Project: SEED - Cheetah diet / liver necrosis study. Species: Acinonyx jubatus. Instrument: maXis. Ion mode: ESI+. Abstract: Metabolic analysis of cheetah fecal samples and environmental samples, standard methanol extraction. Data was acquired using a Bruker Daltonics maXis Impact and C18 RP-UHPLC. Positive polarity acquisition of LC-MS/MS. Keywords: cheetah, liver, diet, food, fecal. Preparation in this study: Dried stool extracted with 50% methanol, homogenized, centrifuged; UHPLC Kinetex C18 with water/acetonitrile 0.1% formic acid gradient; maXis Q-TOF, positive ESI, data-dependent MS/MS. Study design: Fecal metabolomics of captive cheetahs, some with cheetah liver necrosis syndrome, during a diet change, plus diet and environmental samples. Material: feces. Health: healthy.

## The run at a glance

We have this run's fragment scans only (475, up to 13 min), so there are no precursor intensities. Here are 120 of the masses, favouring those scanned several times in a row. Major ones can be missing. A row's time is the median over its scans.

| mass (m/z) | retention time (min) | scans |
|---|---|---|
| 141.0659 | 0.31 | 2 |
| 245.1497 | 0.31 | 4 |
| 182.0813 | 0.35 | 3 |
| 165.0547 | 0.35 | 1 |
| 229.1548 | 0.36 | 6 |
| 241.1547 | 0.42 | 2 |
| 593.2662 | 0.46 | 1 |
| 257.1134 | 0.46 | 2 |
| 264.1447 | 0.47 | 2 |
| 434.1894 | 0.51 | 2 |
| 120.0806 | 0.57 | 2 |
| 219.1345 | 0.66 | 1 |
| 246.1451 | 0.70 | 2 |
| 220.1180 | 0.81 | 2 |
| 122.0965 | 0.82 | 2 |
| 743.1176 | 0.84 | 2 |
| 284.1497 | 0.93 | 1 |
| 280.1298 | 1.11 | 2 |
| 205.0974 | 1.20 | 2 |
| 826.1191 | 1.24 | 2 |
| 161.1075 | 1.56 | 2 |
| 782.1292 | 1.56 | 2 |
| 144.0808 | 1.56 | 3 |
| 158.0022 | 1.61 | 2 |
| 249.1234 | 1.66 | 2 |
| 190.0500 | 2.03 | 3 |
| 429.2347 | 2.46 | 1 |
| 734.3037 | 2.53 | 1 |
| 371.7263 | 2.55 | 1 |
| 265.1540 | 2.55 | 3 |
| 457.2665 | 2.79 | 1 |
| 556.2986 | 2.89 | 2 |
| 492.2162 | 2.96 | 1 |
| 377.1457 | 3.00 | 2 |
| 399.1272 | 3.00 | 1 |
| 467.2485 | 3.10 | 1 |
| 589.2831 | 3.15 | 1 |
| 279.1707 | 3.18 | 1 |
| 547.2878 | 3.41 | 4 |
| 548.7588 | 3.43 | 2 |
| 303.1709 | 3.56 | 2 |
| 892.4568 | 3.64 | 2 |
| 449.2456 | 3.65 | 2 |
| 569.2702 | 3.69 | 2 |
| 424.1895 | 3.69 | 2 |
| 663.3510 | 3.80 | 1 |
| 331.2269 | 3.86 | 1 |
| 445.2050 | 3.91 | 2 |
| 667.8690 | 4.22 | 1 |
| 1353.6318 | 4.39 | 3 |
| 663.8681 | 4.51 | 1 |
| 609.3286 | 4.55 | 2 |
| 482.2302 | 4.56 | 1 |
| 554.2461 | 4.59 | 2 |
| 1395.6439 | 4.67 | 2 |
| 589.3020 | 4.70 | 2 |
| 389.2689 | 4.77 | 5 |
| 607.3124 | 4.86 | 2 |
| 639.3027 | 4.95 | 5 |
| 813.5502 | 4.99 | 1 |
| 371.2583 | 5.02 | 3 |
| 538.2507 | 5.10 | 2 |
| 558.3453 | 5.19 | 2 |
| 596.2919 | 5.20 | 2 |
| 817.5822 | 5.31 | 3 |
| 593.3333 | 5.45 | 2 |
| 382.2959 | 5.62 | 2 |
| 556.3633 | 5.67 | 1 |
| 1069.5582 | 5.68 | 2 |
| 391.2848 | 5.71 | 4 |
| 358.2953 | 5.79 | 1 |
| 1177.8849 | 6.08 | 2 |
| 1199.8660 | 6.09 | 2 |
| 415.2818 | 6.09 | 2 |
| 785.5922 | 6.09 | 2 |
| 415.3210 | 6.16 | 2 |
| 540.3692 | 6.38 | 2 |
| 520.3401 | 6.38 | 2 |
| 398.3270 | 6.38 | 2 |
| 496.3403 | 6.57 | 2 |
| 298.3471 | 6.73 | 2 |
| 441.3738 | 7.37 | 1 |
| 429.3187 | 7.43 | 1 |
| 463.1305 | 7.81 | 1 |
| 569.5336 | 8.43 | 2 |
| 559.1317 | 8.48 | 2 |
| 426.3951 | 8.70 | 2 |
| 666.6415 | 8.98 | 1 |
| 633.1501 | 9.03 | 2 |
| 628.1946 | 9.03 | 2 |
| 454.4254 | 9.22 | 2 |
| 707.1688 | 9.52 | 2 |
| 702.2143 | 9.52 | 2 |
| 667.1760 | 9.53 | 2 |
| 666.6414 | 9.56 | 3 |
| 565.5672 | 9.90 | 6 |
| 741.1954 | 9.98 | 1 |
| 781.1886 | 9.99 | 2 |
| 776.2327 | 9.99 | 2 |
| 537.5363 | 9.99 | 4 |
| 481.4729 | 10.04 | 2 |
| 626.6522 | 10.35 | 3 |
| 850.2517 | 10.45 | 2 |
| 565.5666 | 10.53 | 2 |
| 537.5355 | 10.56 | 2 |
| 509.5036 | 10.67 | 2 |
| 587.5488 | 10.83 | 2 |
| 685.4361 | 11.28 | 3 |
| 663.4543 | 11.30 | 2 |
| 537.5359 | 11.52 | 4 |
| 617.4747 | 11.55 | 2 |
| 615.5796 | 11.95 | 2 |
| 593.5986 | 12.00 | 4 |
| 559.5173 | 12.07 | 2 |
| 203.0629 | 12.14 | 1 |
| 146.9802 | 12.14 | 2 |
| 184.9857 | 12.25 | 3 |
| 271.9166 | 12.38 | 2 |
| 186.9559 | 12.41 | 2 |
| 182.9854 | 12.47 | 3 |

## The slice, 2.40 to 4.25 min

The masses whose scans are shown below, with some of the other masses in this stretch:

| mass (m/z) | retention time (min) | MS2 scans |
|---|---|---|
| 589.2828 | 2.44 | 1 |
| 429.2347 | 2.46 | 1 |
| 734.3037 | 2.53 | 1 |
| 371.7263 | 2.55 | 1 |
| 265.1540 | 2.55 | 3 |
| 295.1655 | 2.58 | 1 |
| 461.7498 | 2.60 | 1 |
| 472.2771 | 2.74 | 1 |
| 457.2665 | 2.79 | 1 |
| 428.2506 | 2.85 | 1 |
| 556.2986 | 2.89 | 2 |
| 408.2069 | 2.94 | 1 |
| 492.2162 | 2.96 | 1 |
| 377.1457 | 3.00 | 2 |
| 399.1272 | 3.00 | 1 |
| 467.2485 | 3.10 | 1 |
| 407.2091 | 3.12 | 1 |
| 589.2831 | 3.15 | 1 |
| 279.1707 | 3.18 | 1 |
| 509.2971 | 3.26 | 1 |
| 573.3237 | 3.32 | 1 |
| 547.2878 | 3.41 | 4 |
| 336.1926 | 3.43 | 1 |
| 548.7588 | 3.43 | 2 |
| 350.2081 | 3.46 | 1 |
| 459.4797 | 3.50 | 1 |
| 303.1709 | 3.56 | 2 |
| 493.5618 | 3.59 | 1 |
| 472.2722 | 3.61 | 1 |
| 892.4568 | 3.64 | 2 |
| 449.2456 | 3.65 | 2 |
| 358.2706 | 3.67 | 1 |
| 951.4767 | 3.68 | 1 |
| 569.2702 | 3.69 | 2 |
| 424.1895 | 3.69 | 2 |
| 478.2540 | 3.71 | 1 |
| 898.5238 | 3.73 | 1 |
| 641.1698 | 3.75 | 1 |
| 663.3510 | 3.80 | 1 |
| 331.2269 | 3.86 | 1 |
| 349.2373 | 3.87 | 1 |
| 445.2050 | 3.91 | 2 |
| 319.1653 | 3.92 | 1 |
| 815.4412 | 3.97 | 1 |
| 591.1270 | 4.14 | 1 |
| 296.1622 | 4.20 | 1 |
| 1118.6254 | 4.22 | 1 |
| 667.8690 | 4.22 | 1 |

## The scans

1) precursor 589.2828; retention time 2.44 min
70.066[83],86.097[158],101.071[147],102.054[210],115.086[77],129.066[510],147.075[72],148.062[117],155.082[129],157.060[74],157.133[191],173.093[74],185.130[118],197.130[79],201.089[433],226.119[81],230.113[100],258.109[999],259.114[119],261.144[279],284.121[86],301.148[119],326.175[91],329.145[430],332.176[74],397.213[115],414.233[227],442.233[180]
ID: C24H41N6O11+; most likely C24H40N6O11 as [M+H]+. No structure assigned.
Peaks:
  m/z 86.097 C5H12N+
  m/z 101.071 C4H9N2O+
  m/z 102.054 C4H8NO2+
  m/z 115.086 C5H11N2O+
  m/z 129.066 C5H9N2O2+
  m/z 148.062 C6H6N5+
  m/z 155.082 C7H11N2O2+
  m/z 157.060 C6H9N2O3+
  m/z 157.133 C8H17N2O+
  m/z 201.089 C9H9N6+
  m/z 226.119 C10H16N3O3+
  m/z 230.113 C9H16N3O4+
  m/z 258.109 C10H16N3O5+
  m/z 261.144 C11H21N2O5+
  m/z 332.176 C21H22N3O+
  m/z 414.233 C17H36NO10+ (loss of C7H5N5O)
  m/z 442.233 C22H30N6O4+•

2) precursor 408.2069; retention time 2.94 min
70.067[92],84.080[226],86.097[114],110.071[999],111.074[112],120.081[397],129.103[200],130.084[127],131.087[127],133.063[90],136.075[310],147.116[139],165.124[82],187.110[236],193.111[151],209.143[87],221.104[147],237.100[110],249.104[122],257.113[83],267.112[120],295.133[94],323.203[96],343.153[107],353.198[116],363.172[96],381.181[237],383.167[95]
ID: Small ions: 165.124 C6H17N2O3+, 120.081 C8H10N+, 110.071 C5H8N3+, 86.097 C5H12N+, 84.080 C5H10N+. Commonly read as 120.081 (phenylalanine immonium), 110.071 (histidine immonium), 84.080 (lysine or pipecolate immonium), though other structures fit.

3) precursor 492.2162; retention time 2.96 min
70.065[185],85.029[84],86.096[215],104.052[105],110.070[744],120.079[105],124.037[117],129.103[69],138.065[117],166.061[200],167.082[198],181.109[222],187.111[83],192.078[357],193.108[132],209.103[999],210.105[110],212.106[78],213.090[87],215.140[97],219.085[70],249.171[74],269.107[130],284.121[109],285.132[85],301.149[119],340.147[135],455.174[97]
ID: Small ions: 167.082 C8H11N2O2+, 70.065 C4H8N+. Commonly read as 70.065 (proline immonium), though other structures fit.

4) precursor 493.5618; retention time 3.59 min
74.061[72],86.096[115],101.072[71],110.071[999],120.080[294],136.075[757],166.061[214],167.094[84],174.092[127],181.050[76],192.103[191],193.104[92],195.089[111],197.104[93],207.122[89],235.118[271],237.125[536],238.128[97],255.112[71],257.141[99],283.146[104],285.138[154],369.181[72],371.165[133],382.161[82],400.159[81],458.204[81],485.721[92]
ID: Small ions: 120.080 C8H10N+, 110.071 C5H8N3+, 86.096 C5H12N+. Commonly read as 120.080 (phenylalanine immonium), 110.071 (histidine immonium), though other structures fit.

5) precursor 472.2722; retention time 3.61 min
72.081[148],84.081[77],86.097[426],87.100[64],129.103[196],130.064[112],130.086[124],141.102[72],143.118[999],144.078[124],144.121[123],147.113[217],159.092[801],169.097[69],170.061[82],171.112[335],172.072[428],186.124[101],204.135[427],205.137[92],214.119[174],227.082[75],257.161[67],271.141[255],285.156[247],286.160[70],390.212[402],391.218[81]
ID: Small ions: 171.112 C8H15N2O2+, 169.097 C8H13N2O2+, 159.092 C10H11N2+, 147.113 C6H15N2O2+, 143.118 C7H15N2O+, 141.102 C7H13N2O+, 130.086 C6H12NO2+, 129.103 C6H13N2O+, 86.097 C5H12N+, 84.081 C5H10N+, 72.081 C4H10N+. Commonly read as 159.092 (tryptophan immonium), 86.097 (leucine or isoleucine immonium), though other structures fit.

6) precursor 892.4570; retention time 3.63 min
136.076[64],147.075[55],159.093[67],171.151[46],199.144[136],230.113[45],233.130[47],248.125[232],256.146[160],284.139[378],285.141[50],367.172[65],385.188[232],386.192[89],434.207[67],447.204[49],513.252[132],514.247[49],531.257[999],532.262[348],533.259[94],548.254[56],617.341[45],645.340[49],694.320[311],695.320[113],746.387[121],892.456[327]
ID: Likely CC(C)C(N)C(=O)NC(C(=O)NC(Cc1ccc(O)cc1)C(=O)N1CCCC1C(=O)NC(Cc1c[nH]c2ccccc12)C(=O)NC(C(=O)NC(CCC(N)=O)C(=O)O)C(C)O)C(C)C or a close isomer (C44H61N9O11, [M+H]+).
Peaks:
  m/z 136.076 C8H10NO+
  m/z 199.144 C10H19N2O2+
  m/z 230.113 C9H16N3O4+
  m/z 248.125 C10H14N7O+
  m/z 256.146 C17H20O2+•
  m/z 284.139 C16H18N3O2+
  m/z 434.207 C25H28N3O4+
  m/z 513.252 C18H37N6O11+
  m/z 514.247 C17H36N7O11+
  m/z 892.456 C44H62N9O11+ (precursor)

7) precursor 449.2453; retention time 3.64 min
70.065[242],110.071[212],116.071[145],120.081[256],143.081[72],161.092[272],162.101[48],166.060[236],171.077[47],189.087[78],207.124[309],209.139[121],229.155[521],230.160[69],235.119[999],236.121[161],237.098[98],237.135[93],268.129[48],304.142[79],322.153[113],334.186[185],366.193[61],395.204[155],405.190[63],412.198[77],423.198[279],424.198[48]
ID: Reads as magnesium adduct ion (MgC17H37N4O8+).

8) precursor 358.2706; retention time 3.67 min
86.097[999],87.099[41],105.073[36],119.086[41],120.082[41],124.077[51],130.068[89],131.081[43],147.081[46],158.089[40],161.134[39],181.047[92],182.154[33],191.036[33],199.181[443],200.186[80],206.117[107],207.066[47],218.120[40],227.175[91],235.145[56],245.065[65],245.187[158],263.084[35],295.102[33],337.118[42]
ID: C18H36N3O4+; most likely C18H35N3O4 as [M+H]+. No structure assigned. A better scan would help confirm this.
Chance of each structure for C18H35N3O4 [M+H]+:
  Leu-leu-leu, CC(C)CC(N)C(=O)NC(CC(C)C)C(=O)NC(CC(C)C)C(=O)O 12%
  Leu-Leu-Ile, CCC(C)C(NC(=O)C(CC(C)C)NC(=O)C(N)CC(C)C)C(=O)O 3%
  Ile-Ile-Ile, CCC(C)C(N)C(=O)NC(C(=O)NC(C(=O)O)C(C)CC)C(C)CC 3%
  not listed 82%
Peaks:
  m/z 86.097 C5H12N+
  m/z 119.086 C9H11+
  m/z 124.077 C7H10NO+
  m/z 131.081 C5H11N2O2+
  m/z 147.081 C10H11O+
  m/z 199.181 C11H23N2O+ (loss of C7H13NO3)
  m/z 227.175 C12H23N2O2+ (loss of C6H13NO2)

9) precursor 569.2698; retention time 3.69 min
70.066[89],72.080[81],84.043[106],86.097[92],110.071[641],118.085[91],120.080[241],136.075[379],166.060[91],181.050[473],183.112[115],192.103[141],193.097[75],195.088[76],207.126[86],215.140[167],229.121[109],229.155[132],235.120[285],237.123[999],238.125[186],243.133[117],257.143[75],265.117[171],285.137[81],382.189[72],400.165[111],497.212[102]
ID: Small ions: 120.080 C8H10N+, 110.071 C5H8N3+, 86.097 C5H12N+. Commonly read as 120.080 (phenylalanine immonium), 110.071 (histidine immonium), though other structures fit.

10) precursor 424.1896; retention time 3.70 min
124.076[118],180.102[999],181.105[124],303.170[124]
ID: Small ions: 124.076 C7H10NO+. Ranked ion formulas (unconfirmed): C20H30N3O5S+ 0.10.

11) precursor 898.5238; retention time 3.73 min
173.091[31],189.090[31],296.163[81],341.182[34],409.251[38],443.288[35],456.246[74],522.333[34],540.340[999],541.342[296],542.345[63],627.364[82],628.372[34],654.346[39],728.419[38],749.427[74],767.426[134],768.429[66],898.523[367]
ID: Ion formula probably C41H72N9O13+.
Peaks:
  m/z 627.364 C35H51N2O8+
  m/z 749.427 C33H61N6O13+ (loss of C8H11N3)
  m/z 898.523 C41H72N9O13+ (precursor)

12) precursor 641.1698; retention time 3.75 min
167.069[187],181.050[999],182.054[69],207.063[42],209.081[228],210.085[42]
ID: Ion formula probably C28H33O17+.
Peaks:
  m/z 167.069 C9H11O3+
  m/z 181.050 C9H9O4+
  m/z 209.081 C11H13O4+

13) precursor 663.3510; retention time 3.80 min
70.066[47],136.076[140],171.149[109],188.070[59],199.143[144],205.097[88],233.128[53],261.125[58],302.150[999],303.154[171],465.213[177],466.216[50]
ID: Likely Tynorphin, CC(C)C(N)C(=O)NC(C(=O)NC(Cc1ccc(O)cc1)C(=O)N1CCCC1C(=O)NC(Cc1c[nH]c2ccccc12)C(=O)O)C(C)C or a close isomer (C35H46N6O7, [M+H]+). Class: Polypeptides.
Peaks:
  m/z 70.066 C4H8N+
  m/z 136.076 C8H10NO+
  m/z 171.149 C9H19N2O+
  m/z 188.070 C11H10NO2+
  m/z 199.143 C10H19N2O2+
  m/z 205.097 C11H13N2O2+
  m/z 233.128 C13H17N2O2+
  m/z 302.150 C16H20N3O3+
  m/z 465.213 C25H29N4O5+ (loss of C10H18N2O2)

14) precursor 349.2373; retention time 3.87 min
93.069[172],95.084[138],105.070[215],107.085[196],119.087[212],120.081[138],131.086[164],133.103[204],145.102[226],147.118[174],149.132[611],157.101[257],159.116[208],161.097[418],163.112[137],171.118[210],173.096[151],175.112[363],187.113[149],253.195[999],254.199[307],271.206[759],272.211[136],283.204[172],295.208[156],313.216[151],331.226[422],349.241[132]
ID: Neutral losses: H2O to 331.226, 2 H2O to 313.216. Ranked ion formulas (unconfirmed): C21H33O4+ 0.94. The first would be C21H32O4 as [M+H]+. Assuming C21H33O4+: peaks explained: 331.226 C21H31O3+, 313.216 C21H29O2+, 271.206 C19H27O+, 253.195 C19H25+, 175.112 C12H15O+, 173.096 C12H13O+, 171.118 C13H15+, 163.112 C11H15O+, 161.097 C11H13O+, 159.116 C12H15+, 157.101 C12H13+, 149.132 C11H17+, 147.118 C11H15+, 131.086 C10H11+, 107.085 C8H11+, 105.070 C8H9+, 93.069 C7H9+.

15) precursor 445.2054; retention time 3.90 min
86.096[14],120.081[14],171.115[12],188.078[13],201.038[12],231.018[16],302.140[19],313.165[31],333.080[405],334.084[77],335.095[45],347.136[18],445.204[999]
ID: C19H34NaO10+; most likely C19H34O10 as [M+Na]+. No structure assigned. A better scan would help confirm this.
Chance of each structure for C19H34O10 [M+Na]+:
  1-Octen-3-yl primeveroside, C=CC(CCCCC)OC1OC(COC2OCC(O)C(O)C2O)C(O)C(O)C1O 25%
  not listed 75%
Peaks:
  m/z 313.165 C16H25O6+
  m/z 333.080 C11H18NaO10+ (loss of C8H16)
  m/z 335.095 C11H20NaO10+ (loss of C8H14)
  m/z 445.204 C19H34NaO10+ (precursor)

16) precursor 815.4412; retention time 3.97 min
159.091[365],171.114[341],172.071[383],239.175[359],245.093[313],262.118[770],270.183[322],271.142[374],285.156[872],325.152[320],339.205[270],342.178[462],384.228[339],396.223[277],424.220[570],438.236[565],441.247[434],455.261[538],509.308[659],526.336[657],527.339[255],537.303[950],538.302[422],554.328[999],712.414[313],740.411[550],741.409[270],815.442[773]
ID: C38H59N10O10+; most likely C38H58N10O10 as [M+H]+. No structure assigned. Class: Polypeptides.
Peaks:
  m/z 159.091 C10H11N2+
  m/z 171.114 C8H15N2O2+
  m/z 172.071 C6H10N3O3+
  m/z 239.175 C13H23N2O2+
  m/z 262.118 C13H16N3O3+
  m/z 271.142 C12H15N8+
  m/z 325.152 C15H17N8O+
  m/z 339.205 C17H23N8+
  m/z 384.228 C22H30N3O3+
  m/z 712.414 C35H54N9O7+ (loss of C3H5NO3)
  m/z 740.411 C36H54N9O8+ (loss of C2H5NO2)
  m/z 815.442 C38H59N10O10+ (precursor)

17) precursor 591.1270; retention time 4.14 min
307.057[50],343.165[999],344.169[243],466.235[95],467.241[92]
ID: Composition C32H24NaO10+; not identified further. A better scan would help confirm this. Some main peaks are unassigned, so the spectrum may be mixed.

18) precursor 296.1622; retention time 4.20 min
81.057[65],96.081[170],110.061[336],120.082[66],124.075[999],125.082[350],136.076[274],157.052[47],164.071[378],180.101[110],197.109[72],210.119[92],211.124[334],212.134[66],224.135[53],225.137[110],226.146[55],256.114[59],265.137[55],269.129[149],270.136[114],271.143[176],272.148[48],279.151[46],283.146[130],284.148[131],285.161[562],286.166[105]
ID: Small ions: 136.076 C8H10NO+, 125.082 C5H9N4+, 124.075 C7H10NO+, 96.081 C6H10N+. Commonly read as 136.076 (tyrosine immonium), though other structures fit.

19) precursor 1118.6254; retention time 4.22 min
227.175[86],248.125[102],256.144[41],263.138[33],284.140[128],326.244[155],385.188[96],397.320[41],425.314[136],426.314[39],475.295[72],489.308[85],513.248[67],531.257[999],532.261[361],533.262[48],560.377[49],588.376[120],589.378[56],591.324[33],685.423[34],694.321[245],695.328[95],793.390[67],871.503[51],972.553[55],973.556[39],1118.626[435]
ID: Ion formula probably C56H84N11O13+. Some main peaks are unassigned, so the spectrum may be mixed.

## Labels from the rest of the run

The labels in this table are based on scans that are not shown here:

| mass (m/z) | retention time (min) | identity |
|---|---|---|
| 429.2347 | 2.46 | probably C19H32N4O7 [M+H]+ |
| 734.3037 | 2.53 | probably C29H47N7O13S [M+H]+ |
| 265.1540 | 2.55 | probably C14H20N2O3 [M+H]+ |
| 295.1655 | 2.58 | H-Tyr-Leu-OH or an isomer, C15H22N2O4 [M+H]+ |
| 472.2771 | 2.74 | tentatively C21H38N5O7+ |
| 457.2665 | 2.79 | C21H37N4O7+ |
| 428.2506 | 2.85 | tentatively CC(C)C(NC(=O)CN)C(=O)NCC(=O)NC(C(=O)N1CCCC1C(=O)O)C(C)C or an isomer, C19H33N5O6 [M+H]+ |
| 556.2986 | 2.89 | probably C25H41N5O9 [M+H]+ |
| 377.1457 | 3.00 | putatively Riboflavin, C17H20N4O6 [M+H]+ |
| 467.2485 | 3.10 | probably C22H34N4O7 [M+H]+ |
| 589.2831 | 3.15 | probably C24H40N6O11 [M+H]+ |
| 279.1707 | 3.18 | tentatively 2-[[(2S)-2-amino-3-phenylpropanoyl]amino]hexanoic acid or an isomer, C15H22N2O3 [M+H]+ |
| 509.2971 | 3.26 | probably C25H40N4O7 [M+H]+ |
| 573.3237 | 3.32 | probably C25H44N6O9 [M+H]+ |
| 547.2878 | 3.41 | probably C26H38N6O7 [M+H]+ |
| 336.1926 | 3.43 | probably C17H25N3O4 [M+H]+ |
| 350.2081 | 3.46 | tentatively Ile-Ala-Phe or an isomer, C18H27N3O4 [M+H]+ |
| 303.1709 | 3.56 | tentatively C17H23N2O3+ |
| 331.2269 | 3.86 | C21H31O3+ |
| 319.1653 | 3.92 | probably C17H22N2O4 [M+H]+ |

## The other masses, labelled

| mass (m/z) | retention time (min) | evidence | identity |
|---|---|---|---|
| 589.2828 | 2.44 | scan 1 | probably C24H40N6O11 [M+H]+ |
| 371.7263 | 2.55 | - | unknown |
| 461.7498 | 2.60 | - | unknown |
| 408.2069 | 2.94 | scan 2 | unknown |
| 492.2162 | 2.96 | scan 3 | unknown |
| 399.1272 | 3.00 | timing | probably [M+Na]+ of the molecule that gives 377.1457 (putatively Riboflavin) |
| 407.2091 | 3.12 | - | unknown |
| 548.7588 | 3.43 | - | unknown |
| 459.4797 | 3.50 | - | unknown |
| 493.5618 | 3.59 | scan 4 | unknown |
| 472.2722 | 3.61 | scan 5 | unknown |
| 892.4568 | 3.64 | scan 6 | likely CC(C)C(N)C(=O)NC(C(=O)NC(Cc1ccc(O)cc1)C(=O)N1CCCC1C(=O)NC(Cc1c[nH]c2ccccc12)C(=O)NC(C(=O)NC(CCC(N)=O)C(=O)O)C(C)O)C(C)C or an isomer, C44H61N9O11 [M+H]+ |
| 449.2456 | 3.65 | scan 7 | probably a magnesium adduct ion |
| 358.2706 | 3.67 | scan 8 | probably C18H35N3O4 [M+H]+ |
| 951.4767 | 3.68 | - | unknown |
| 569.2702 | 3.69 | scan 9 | unknown |
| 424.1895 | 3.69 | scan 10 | unknown |
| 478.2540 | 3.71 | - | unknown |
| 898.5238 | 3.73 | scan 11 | tentatively C41H72N9O13+ |
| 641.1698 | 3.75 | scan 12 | tentatively C28H33O17+ |
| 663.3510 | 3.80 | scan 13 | likely Tynorphin or an isomer, C35H46N6O7 [M+H]+ |
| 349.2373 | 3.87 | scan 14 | unknown |
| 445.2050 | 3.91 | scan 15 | probably C19H34O10 [M+Na]+ |
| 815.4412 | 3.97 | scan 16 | probably C38H58N10O10 [M+H]+ |
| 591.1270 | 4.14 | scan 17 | probably C32H24NaO10+ (the spectrum may be mixed) |
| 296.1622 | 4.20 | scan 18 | unknown |
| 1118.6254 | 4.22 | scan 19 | tentatively C56H84N11O13+ (the spectrum may be mixed) |
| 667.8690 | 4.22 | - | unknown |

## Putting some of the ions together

- At 3.00 min, 2 masses probably come from one molecule, putatively Riboflavin (C17H20N4O6): 377.1457 [M+H]+ and 399.1272 [M+Na]+.